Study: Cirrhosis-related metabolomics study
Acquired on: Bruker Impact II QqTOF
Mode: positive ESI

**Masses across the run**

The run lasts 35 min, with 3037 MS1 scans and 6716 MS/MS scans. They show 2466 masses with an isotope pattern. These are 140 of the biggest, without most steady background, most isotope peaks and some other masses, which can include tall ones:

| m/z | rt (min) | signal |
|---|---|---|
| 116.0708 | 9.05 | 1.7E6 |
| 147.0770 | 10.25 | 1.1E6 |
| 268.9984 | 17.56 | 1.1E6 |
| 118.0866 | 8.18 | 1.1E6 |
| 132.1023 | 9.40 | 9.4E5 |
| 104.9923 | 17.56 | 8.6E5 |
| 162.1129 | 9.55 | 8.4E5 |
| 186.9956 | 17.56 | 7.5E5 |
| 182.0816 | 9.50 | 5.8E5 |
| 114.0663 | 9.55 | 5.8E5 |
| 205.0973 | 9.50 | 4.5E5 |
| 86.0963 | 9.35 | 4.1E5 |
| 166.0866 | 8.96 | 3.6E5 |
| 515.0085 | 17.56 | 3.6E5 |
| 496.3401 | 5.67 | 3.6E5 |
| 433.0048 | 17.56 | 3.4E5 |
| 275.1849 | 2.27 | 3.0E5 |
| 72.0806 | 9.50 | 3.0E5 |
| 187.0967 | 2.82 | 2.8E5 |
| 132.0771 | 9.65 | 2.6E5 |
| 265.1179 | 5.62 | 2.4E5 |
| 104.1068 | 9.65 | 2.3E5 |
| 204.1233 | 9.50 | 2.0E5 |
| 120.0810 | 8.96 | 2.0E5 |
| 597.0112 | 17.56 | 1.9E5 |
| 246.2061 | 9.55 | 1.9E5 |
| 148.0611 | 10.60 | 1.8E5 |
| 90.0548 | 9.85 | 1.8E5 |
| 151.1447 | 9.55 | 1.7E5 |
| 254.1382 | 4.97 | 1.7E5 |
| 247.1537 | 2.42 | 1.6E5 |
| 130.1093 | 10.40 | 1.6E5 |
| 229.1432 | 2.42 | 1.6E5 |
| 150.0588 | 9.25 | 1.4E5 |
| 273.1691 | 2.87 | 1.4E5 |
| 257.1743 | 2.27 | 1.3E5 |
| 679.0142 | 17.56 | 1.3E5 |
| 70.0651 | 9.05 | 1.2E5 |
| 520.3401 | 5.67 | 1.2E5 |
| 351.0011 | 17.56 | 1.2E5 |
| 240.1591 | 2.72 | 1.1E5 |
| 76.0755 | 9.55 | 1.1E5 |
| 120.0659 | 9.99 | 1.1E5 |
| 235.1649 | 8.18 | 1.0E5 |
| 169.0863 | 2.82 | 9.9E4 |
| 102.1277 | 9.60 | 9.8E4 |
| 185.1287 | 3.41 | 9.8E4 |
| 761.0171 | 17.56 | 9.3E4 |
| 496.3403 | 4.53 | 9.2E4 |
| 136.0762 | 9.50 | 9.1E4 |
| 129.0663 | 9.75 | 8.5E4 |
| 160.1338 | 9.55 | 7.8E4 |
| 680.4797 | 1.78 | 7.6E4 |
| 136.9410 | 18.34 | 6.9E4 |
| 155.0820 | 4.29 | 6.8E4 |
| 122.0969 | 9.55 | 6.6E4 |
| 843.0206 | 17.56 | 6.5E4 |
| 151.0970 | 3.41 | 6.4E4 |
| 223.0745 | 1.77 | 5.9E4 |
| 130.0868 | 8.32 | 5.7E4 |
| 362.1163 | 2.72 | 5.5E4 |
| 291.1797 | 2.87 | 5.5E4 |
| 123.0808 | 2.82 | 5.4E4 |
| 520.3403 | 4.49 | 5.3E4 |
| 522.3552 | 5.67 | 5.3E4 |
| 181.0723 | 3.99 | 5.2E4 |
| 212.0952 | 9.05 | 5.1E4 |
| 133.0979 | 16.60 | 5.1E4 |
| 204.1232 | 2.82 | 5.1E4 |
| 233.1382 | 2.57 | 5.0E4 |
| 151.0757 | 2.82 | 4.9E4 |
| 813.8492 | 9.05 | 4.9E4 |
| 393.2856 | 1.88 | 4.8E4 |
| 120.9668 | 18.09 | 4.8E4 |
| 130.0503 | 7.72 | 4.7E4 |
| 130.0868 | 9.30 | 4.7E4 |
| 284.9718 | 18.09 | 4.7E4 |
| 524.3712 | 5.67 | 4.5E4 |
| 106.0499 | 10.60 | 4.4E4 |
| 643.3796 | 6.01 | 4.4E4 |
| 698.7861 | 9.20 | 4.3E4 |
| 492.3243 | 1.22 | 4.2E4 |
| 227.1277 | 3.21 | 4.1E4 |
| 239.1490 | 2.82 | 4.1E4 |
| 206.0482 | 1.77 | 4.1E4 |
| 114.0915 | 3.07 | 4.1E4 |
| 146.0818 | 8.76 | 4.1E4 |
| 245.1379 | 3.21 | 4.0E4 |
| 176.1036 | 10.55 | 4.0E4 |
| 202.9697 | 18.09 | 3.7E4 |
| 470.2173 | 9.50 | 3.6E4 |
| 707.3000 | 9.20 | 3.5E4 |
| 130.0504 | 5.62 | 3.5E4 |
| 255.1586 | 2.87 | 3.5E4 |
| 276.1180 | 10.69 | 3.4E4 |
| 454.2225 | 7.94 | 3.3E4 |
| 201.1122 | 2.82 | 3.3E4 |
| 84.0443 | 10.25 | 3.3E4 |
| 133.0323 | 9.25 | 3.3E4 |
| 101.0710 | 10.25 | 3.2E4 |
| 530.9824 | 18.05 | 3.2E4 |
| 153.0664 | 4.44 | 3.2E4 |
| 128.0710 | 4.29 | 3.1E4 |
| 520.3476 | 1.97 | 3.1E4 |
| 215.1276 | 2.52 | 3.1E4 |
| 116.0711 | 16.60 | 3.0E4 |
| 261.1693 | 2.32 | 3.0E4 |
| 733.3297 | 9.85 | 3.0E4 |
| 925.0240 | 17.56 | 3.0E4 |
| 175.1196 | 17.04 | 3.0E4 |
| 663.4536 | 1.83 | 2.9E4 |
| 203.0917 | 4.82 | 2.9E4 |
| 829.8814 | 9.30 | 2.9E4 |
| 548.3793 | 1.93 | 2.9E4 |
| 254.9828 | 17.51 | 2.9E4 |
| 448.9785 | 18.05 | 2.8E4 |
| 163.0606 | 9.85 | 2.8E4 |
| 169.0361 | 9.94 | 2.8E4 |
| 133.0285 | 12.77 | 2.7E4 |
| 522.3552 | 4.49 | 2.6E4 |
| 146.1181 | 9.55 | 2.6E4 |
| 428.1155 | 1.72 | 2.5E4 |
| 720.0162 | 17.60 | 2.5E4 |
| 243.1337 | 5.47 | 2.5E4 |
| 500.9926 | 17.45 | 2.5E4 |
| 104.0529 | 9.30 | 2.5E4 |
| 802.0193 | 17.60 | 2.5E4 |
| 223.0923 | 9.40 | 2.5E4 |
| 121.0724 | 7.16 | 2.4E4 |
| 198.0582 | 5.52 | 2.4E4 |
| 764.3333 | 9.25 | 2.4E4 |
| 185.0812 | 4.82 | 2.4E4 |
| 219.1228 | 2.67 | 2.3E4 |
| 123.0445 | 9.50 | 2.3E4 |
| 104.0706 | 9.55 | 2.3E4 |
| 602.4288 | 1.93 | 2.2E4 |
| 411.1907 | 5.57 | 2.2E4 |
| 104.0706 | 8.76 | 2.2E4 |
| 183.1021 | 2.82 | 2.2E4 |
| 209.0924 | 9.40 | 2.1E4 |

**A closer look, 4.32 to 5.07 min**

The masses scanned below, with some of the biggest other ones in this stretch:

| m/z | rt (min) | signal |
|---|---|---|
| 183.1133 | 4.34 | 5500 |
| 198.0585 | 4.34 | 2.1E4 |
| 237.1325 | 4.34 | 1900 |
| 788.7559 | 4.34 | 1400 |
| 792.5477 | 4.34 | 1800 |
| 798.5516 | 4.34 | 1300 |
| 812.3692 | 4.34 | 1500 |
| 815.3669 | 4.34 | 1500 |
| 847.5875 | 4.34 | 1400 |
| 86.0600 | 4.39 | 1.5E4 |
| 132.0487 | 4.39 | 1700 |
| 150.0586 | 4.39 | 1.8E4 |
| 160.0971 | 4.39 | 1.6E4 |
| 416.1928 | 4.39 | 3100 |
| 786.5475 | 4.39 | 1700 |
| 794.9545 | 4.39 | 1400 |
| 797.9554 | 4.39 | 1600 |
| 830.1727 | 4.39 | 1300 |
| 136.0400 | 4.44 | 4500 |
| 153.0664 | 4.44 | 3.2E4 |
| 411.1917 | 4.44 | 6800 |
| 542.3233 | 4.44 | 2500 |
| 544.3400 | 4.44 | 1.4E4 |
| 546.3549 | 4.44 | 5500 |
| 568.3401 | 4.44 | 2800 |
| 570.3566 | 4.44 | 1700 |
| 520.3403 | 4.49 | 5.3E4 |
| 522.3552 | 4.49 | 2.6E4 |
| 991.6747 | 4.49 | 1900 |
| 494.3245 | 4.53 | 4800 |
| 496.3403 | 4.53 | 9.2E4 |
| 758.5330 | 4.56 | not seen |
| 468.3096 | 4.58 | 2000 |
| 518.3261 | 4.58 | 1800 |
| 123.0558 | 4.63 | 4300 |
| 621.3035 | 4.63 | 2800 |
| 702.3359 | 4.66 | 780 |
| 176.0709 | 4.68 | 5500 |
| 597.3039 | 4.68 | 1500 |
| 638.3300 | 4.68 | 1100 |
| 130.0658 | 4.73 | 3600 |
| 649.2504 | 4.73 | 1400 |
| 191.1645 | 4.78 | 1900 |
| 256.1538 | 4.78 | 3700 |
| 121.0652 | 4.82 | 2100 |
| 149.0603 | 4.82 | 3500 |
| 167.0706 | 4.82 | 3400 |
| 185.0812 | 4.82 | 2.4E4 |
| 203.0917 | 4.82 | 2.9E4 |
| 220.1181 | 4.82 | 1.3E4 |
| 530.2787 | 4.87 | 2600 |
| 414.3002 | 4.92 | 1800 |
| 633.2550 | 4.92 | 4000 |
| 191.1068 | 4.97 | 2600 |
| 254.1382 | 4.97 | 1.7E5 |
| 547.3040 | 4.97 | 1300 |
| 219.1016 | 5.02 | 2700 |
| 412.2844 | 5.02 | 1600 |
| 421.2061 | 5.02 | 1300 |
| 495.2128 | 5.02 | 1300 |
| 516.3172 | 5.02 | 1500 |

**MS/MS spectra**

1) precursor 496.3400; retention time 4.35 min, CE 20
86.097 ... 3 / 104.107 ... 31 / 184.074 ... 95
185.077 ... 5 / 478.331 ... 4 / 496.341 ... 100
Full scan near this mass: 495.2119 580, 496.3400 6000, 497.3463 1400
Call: [M+H]+ of LPC 16:0, C24H50NO7P (rule-based lipid annotation).
Peak assignments:
  496.341 = precursor
  184.074 = C5H15NO4P+
  104.107 = C5H14NO+

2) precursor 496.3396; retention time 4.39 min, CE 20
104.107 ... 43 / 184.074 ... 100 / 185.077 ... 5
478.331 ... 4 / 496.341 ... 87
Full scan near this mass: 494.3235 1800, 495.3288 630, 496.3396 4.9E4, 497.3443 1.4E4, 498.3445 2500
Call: Fragments are those of a lysophosphatidylcholine. Mass fits LPC 16:0, C24H50NO7P, as [M+H]+.
Peak assignments:
  496.341 = precursor
  478.331 = C24H49NO6P+ (loss of H2O)
  104.107 = C5H14NO+

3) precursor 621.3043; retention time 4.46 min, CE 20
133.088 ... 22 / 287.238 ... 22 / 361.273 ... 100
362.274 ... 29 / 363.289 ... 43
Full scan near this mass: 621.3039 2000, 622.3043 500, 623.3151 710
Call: Tentatively the lipid LPI 20:4 (C29H49O12P, [M+H]+). Confidence 0.64.
Peak assignments:
  363.289 = C23H39O3+
  361.273 = C23H37O3+
  287.238 = C20H31O+
  133.088 = C6H13O3+

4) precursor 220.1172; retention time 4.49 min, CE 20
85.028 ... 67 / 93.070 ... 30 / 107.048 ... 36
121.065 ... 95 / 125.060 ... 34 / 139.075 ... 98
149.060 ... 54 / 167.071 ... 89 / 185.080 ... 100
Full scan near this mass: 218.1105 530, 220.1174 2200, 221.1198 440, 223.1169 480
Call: C9H18NO5+; most likely C9H14O5 as [M+NH4]+. No structure assigned. Confidence 0.98.
Peak assignments:
  185.080 = C9H13O4+ (loss of H2O + NH3)
  167.071 = C9H11O3+ (loss of 2 H2O + NH3)
  149.060 = C9H9O2+
  139.075 = C8H11O2+
  125.060 = C7H9O2+
  121.065 = C8H9O+
  107.048 = C7H7O+
  93.070 = C7H9+
  85.028 = C4H5O2+

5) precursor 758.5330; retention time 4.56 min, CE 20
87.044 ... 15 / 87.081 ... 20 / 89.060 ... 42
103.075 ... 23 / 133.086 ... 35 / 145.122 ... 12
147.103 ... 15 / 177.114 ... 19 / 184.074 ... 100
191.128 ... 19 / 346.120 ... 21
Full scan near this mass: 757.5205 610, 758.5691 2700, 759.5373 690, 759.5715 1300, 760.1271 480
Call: Low-mass fragments fit 89.060 C4H9O2+, 87.044 C4H7O2+. Often a marker: 89.060 (polyethylene glycol unit); isomers are possible. Candidate ion formulas, none certain: C41H77NO9P+ 0.32.

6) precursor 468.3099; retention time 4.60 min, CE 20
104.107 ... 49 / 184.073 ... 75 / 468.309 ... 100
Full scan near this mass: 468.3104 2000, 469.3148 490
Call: The ion is C22H47NO7P+. Confidence 1.00.
Peak assignments:
  468.309 = precursor
  184.073 = C5H15NO4P+
  104.107 = C5H14NO+

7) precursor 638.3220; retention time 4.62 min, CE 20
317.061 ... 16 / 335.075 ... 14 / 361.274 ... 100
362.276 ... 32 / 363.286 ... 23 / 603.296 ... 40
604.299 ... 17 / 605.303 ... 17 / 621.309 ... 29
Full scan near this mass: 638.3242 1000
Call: Appears at about the same time as scan 3, and together they fit one molecule, C29H49O12P, as [M+H]+ there and [M+NH4]+ here. Tentatively the lipid LPI 20:4 (C29H49O12P, [M+NH4]+). A better scan would help confirm this. Confidence 0.67.
Peak assignments:
  621.309 = C29H50O12P+ (loss of NH3)
  603.296 = C29H48O11P+ (loss of H2O + NH3)
  361.274 = C23H37O3+

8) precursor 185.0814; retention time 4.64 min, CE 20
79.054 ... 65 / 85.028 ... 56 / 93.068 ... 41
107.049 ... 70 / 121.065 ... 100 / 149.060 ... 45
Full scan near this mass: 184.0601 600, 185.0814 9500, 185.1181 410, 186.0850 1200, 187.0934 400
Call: Appears at about the same time as scan 4, and together they fit one molecule, C9H14O5, as [M+NH4]+ there and [M+H-H2O]+ here. So this ion is probably C9H13O4+.
Peak assignments:
  149.060 = C9H9O2+ (loss of 2 H2O)
  121.065 = C8H9O+ (loss of CH2O2 + H2O)
  107.049 = C7H7O+ (loss of C2H6O3)
  93.068 = C7H9+ (loss of C2H4O4)
  85.028 = C4H5O2+
  79.054 = C6H7+

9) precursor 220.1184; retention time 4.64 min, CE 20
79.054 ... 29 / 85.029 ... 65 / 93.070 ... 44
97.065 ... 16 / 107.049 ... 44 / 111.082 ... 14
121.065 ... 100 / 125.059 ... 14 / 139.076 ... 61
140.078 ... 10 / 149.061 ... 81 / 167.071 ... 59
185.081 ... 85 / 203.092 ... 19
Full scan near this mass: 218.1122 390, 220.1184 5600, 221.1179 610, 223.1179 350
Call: C9H18NO5+; most likely C9H14O5 as [M+NH4]+. No structure assigned. Confidence 0.99.
Peak assignments:
  203.092 = C9H15O5+ (loss of NH3)
  185.081 = C9H13O4+ (loss of H2O + NH3)
  167.071 = C9H11O3+ (loss of 2 H2O + NH3)
  149.061 = C9H9O2+
  139.076 = C8H11O2+
  125.059 = C7H9O2+
  121.065 = C8H9O+
  111.082 = C7H11O+
  107.049 = C7H7O+
  97.065 = C6H9O+
  93.070 = C7H9+
  85.029 = C4H5O2+
  79.054 = C6H7+

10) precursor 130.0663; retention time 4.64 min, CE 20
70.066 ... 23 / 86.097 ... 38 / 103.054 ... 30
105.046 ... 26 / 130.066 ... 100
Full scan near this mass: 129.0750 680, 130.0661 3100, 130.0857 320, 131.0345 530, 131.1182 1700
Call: The ion is C9H8N+. May be an in-source fragment.

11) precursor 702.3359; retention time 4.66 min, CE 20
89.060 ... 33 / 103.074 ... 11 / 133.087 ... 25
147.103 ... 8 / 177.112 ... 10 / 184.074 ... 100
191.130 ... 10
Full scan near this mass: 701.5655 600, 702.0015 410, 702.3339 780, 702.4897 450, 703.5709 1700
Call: Low-mass fragments fit 89.060 C4H9O2+. Often a marker: 89.060 (polyethylene glycol unit); isomers are possible. Candidate ion formulas, none certain: C33H52NO15+ 0.17. The spectrum may be mixed.

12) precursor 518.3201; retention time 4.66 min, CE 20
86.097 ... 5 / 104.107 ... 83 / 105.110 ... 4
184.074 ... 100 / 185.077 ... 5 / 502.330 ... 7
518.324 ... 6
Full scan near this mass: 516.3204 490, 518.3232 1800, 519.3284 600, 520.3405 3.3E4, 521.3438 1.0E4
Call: This mass peaks at the same time as that of scan 1, and the two masses fit one molecule, C24H50NO7P, as [M+H]+ there and [M+Na]+ here. Going by this scan only: C26H49NO7P+; most likely C26H48NO7P as [M+H]+. No structure assigned. Confidence 0.89.
Peak assignments:
  518.324 = precursor
  184.074 = C5H15NO4P+
  104.107 = C5H14NO+
  86.097 = C5H12N+

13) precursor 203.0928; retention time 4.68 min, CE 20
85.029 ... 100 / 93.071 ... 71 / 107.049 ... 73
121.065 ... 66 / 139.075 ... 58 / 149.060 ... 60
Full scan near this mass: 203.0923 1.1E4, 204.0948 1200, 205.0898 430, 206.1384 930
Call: Comes out with scan 4, and the two masses fit one molecule, C9H14O5, as [M+NH4]+ there and [M+H]+ here. The ion is then C9H15O5+.
Peak assignments:
  149.060 = C9H9O2+ (loss of 3 H2O)
  139.075 = C8H11O2+ (loss of CH2O2 + H2O)
  121.065 = C8H9O+
  107.049 = C7H7O+
  93.071 = C7H9+
  85.029 = C4H5O2+

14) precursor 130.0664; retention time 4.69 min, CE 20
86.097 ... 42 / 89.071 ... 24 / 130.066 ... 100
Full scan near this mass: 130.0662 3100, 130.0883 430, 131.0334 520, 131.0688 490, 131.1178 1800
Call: The ion is C9H8N+. May be an in-source fragment.

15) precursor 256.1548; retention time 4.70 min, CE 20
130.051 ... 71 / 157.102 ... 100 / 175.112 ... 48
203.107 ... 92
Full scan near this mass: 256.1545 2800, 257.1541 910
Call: Ion formula probably C13H22NO4+. The call may need more than this one scan. Confidence 0.67.
Peak assignments:
  203.107 = C13H15O2+ (loss of 2 H2O + NH3)
  175.112 = C12H15O+
  157.102 = C12H13+

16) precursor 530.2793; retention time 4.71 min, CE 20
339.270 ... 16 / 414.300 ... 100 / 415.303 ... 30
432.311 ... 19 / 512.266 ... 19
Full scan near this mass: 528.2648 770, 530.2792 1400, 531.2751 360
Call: C26H44NO8S+; most likely C26H43NO8S as [M+H]+. No structure assigned. Confidence 0.95. Class: Steroids and steroid derivatives.
Structure candidates for C26H43NO8S [M+H]+, most likely first:
  CC(CCC(=O)NCC(=O)O)C1CCC2C3C(O)CC4CC(OS(=O)(=O)O)CCC4(C)C3CCC12C: 0.10
  glycochenodeoxycholic acid 7-sulfate, CC(CCC(=O)NCC(=O)O)C1CCC2C3C(OS(=O)(=O)O)CC4CC(O)CCC4(C)C3CCC12C: 0.03
  glycodeoxycholic acid 3-sulfate, CC(CCC(=O)NCC(=O)O)C1CCC2C3CCC4CC(OS(=O)(=O)O)CCC4(C)C3CC(O)C12C: 0.03
  other: 0.84
Peak assignments:
  512.266 = C26H42NO7S+ (loss of H2O)
  432.311 = C26H42NO4+ (loss of H2O4S)

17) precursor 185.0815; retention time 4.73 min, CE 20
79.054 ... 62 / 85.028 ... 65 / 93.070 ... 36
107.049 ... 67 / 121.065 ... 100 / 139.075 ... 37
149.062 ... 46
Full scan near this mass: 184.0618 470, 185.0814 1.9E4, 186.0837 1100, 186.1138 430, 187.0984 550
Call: This mass peaks at the same time as that of scan 4, and the two masses fit one molecule, C9H14O5, as [M+NH4]+ there and [M+H-H2O]+ here. So this ion is probably C9H13O4+.
Peak assignments:
  149.062 = C9H9O2+ (loss of 2 H2O)
  139.075 = C8H11O2+ (loss of CH2O2)
  121.065 = C8H9O+ (loss of CH2O2 + H2O)
  107.049 = C7H7O+ (loss of C2H6O3)
  93.070 = C7H9+ (loss of C2H4O4)
  85.028 = C4H5O2+
  79.054 = C6H7+

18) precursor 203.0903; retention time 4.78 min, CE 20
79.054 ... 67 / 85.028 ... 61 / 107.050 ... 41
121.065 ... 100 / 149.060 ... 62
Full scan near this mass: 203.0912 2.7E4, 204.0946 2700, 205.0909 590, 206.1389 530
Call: This mass peaks at the same time as that of scan 4, and together they fit one molecule, C9H14O5, as [M+NH4]+ there and [M+H]+ here. So this ion is probably C9H15O5+.
Peak assignments:
  149.060 = C9H9O2+ (loss of 3 H2O)
  121.065 = C8H9O+
  107.050 = C7H7O+
  85.028 = C4H5O2+
  79.054 = C6H7+

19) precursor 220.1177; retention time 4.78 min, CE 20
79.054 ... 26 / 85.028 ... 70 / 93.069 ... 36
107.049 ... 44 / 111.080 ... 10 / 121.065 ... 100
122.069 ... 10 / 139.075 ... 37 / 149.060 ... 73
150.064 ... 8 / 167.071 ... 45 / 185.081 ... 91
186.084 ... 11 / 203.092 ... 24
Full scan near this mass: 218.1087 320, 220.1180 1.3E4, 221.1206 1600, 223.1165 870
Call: C9H18NO5+; most likely C9H14O5 as [M+NH4]+. No structure assigned. Confidence 0.98.
Peak assignments:
  203.092 = C9H15O5+ (loss of NH3)
  185.081 = C9H13O4+ (loss of H2O + NH3)
  167.071 = C9H11O3+ (loss of 2 H2O + NH3)
  149.060 = C9H9O2+
  139.075 = C8H11O2+
  121.065 = C8H9O+
  111.080 = C7H11O+
  107.049 = C7H7O+
  93.069 = C7H9+
  85.028 = C4H5O2+
  79.054 = C6H7+

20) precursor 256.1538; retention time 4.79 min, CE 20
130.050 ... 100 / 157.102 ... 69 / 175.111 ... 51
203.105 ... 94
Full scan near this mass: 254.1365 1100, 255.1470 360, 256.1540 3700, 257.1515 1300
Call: Ion formula probably C13H22NO4+. The call may need more than this one scan. Confidence 0.69.
Peak assignments:
  203.105 = C13H15O2+ (loss of 2 H2O + NH3)
  175.111 = C12H15O+
  157.102 = C12H13+

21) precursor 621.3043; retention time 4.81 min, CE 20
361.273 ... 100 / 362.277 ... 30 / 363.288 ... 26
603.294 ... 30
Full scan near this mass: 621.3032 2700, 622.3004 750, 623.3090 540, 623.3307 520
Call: Tentatively the lipid LPI 20:4 (C29H49O12P, [M+H]+). Confidence 0.60.
Peak assignments:
  603.294 = C29H48O11P+ (loss of H2O)
  363.288 = C23H39O3+
  361.273 = C23H37O3+

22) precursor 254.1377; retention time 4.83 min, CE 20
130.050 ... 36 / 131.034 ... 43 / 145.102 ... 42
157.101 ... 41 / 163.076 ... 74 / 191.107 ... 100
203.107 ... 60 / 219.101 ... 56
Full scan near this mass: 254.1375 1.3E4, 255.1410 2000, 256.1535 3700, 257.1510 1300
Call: The ion is C13H20NO4+. Confidence 1.00.
Peak assignments:
  219.101 = C13H15O3+ (loss of H2O + NH3)
  191.107 = C12H15O2+ (loss of CH5NO2)
  163.076 = C10H11O2+ (loss of C3H9NO2)
  157.101 = C12H13+
  145.102 = C11H13+
  131.034 = C5H7O4+

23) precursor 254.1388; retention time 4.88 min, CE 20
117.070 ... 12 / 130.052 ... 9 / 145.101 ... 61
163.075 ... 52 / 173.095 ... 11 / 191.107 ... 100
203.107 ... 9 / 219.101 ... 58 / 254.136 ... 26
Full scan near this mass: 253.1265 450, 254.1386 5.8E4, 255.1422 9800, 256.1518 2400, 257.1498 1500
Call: Ibuprofen carboxy acid, CC(Cc1ccc(C(C)C(=O)O)cc1)C(=O)O; C13H16O4, [M+NH4]+. No standard was run. Confidence 0.99. Class: Phenylpropanoic acids.
Structure candidates for C13H16O4 [M+NH4]+, most likely first:
  Ibuprofen carboxy acid, CC(Cc1ccc(C(C)C(=O)O)cc1)C(=O)O: 0.99
  other: 0.01
Peak assignments:
  219.101 = C13H15O3+ (loss of H2O + NH3)
  191.107 = C12H15O2+ (loss of CH5NO2)
  173.095 = C12H13O+
  163.075 = C10H11O2+ (loss of C3H9NO2)
  145.101 = C11H13+
  117.070 = C9H9+

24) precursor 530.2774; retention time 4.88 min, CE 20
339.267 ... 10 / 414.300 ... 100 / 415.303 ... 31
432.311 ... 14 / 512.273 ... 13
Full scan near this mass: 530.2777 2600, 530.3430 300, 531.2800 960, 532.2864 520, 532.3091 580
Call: C26H44NO8S+; most likely C26H43NO8S as [M+H]+. No structure assigned. Confidence 0.95.
Structure candidates for C26H43NO8S [M+H]+, most likely first:
  CC(CCC(=O)NCC(=O)O)C1CCC2C3C(O)CC4CC(OS(=O)(=O)O)CCC4(C)C3CCC12C: 0.10
  glycochenodeoxycholic acid 7-sulfate, CC(CCC(=O)NCC(=O)O)C1CCC2C3C(OS(=O)(=O)O)CC4CC(O)CCC4(C)C3CCC12C: 0.03
  glycodeoxycholic acid 3-sulfate, CC(CCC(=O)NCC(=O)O)C1CCC2C3CCC4CC(OS(=O)(=O)O)CCC4(C)C3CC(O)C12C: 0.03
  other: 0.84
Peak assignments:
  512.273 = C26H42NO7S+ (loss of H2O)
  432.311 = C26H42NO4+ (loss of H2O4S)
  339.267 = C24H35O+

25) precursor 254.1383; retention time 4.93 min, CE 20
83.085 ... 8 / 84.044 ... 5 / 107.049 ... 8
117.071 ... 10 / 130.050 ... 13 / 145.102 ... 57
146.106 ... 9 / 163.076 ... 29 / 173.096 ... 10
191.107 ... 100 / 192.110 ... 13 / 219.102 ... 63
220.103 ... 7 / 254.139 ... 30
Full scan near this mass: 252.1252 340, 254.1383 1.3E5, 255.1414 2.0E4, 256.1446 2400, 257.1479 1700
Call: Ibuprofen carboxy acid, CC(Cc1ccc(C(C)C(=O)O)cc1)C(=O)O; C13H16O4, [M+NH4]+. No standard was run. Confidence 0.90.
Structure candidates for C13H16O4 [M+NH4]+, most likely first:
  Ibuprofen carboxy acid, CC(Cc1ccc(C(C)C(=O)O)cc1)C(=O)O: 0.90
  other: 0.10
Peak assignments:
  254.139 = precursor
  219.102 = C13H15O3+ (loss of H2O + NH3)
  191.107 = C12H15O2+ (loss of CH5NO2)
  173.096 = C12H13O+
  163.076 = C10H11O2+ (loss of C3H9NO2)
  145.102 = C11H13+
  117.071 = C9H9+
  107.049 = C7H7O+
  83.085 = C6H11+

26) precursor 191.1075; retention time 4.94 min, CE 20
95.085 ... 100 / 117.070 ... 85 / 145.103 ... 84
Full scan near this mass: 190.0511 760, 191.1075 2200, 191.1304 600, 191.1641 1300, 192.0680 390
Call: The ion is C12H15O2+. Confidence 0.97.
Structure candidates for C12H14O2 [M+H]+, most likely first:
  2-(5,6,7,8-tetrahydronaphthalen-1-yl)acetic acid, O=C(O)Cc1cccc2c1CCCC2: 0.11
  other: 0.89
Peak assignments:
  145.103 = C11H13+ (loss of CH2O2)
  117.070 = C9H9+ (loss of C3H6O2)
  95.085 = C7H11+ (loss of C5H4O2)

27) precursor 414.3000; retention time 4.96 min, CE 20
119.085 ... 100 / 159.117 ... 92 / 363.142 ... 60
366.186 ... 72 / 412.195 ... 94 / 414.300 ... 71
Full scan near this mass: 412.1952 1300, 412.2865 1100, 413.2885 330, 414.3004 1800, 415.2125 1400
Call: This mass peaks at the same time as that of scan 16, which has this ion among its fragments, so it may be a piece broken off in the ion source. From this scan alone: Ion formula probably C26H40NO3+. May be an in-source fragment.

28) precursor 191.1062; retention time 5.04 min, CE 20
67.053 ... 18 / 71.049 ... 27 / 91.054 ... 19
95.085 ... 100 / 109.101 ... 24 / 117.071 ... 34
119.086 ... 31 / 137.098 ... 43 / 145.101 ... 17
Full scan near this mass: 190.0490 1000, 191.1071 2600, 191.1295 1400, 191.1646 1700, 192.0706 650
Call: Ion formula probably C12H15O2+. Confidence 0.85. The spectrum may be mixed.
Peak assignments:
  145.101 = C11H13+ (loss of CH2O2)
  137.098 = C9H13O+ (loss of C3H2O)
  119.086 = C9H11+ (loss of C3H4O2)
  117.071 = C9H9+ (loss of C3H6O2)
  109.101 = C8H13+ (loss of C4H2O2)
  95.085 = C7H11+ (loss of C5H4O2)
  91.054 = C7H7+
  71.049 = C4H7O+
  67.053 = C5H7+

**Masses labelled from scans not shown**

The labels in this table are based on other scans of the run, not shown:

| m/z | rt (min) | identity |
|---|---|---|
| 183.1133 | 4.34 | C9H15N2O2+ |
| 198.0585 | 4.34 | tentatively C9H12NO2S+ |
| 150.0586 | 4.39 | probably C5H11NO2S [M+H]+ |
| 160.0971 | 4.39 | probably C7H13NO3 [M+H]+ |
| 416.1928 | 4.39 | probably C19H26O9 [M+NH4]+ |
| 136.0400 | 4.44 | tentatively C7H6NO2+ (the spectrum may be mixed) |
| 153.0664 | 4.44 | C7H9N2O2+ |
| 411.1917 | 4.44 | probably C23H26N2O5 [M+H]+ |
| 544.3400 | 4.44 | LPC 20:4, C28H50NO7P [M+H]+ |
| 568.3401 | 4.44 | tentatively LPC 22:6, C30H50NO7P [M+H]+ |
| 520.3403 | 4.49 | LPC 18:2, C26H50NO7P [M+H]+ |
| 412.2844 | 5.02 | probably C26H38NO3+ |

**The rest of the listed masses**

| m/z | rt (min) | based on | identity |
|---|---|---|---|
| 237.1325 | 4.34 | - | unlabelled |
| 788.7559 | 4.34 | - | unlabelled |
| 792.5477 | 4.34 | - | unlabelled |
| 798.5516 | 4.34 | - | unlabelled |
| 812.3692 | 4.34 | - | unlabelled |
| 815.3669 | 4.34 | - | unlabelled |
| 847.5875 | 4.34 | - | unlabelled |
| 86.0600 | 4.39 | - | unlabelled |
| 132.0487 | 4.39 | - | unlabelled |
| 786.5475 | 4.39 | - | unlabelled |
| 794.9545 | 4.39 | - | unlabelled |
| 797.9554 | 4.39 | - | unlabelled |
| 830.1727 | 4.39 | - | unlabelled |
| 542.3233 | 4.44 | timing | probably [M+Na]+ of the molecule that gives 520.3403 (LPC 18:2) |
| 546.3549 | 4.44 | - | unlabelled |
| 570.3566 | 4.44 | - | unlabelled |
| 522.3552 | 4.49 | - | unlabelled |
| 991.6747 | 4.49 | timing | probably [2M+H]+ of the molecule that gives 496.3403 (LPC 16:0) |
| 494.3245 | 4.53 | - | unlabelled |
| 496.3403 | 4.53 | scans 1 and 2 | LPC 16:0, C24H50NO7P [M+H]+ |
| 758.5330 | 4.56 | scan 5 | unlabelled |
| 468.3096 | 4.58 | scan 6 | C22H47NO7P+ |
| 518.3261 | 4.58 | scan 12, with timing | probably C26H48NO7P [M+H]+, though it may just be [M+Na]+ of the molecule that gives 496.3403 (LPC 16:0) |
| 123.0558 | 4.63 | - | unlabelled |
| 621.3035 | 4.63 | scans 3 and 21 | tentatively LPI 20:4, C29H49O12P [M+H]+ |
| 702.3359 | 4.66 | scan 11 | unlabelled |
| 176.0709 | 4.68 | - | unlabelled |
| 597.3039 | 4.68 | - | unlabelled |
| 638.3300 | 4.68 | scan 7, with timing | probably [M+NH4]+ of the molecule that gives 621.3035 (tentatively LPI 20:4) |
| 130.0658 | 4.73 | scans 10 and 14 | probably C9H8N+ |
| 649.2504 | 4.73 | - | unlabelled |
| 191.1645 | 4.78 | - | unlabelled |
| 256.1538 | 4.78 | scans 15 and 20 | tentatively C13H22NO4+ |
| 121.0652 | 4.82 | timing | probably an in-source fragment of the molecule that gives 220.1181 (C9H14O5) |
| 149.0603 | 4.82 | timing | probably an in-source fragment of the molecule that gives 220.1181 (C9H14O5) |
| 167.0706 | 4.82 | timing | probably [M+H-2H2O]+ of the molecule that gives 220.1181 (C9H14O5) |
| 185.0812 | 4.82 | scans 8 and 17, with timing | probably [M+H-H2O]+ of the molecule that gives 220.1181 (C9H14O5) |
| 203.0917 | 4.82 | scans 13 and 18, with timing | probably [M+H]+ of the molecule that gives 220.1181 (C9H14O5) |
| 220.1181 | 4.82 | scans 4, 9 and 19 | probably C9H14O5 [M+NH4]+ |
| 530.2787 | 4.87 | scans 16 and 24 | probably C26H43NO8S [M+H]+ |
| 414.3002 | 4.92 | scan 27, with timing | C26H40NO3+, probably an in-source fragment of the molecule that gives 530.2787 (C26H43NO8S) |
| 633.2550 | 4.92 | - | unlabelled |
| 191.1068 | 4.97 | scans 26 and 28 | C12H15O2+ |
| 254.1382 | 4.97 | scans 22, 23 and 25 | Ibuprofen carboxy acid, C13H16O4 [M+NH4]+ |
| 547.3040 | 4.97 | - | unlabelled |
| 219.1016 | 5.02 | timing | probably [M+H-H2O]+ of the molecule that gives 254.1382 (Ibuprofen carboxy acid) |
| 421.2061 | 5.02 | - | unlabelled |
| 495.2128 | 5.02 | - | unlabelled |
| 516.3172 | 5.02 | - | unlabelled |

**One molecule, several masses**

- At 4.49 min, 2 masses probably come from one molecule, LPC 18:2 (C26H50NO7P): 520.3403 [M+H]+ and 542.3233 [M+Na]+.
- At 4.53 min, 2 masses probably come from one molecule, LPC 16:0 (C24H50NO7P): 496.3403 [M+H]+ and 991.6747 [2M+H]+.
- At 4.63 min, 2 masses probably come from one molecule, tentatively LPI 20:4 (C29H49O12P): 621.3035 [M+H]+ and 638.3300 [M+NH4]+.
- At 4.82 min, 6 masses probably come from one molecule, C9H14O5: 220.1181 [M+NH4]+, 203.0917 [M+H]+, 185.0812 [M+H-H2O]+, 167.0706 [M+H-2H2O]+, 121.0652 fragment and 149.0603 fragment.
- At 4.87 min, 2 masses probably come from one molecule, C26H43NO8S: 530.2787 [M+H]+ and 414.3002 fragment.
- At 4.97 min, 2 masses probably come from one molecule, Ibuprofen carboxy acid (C13H16O4): 254.1382 [M+NH4]+ and 219.1016 [M+H-H2O]+.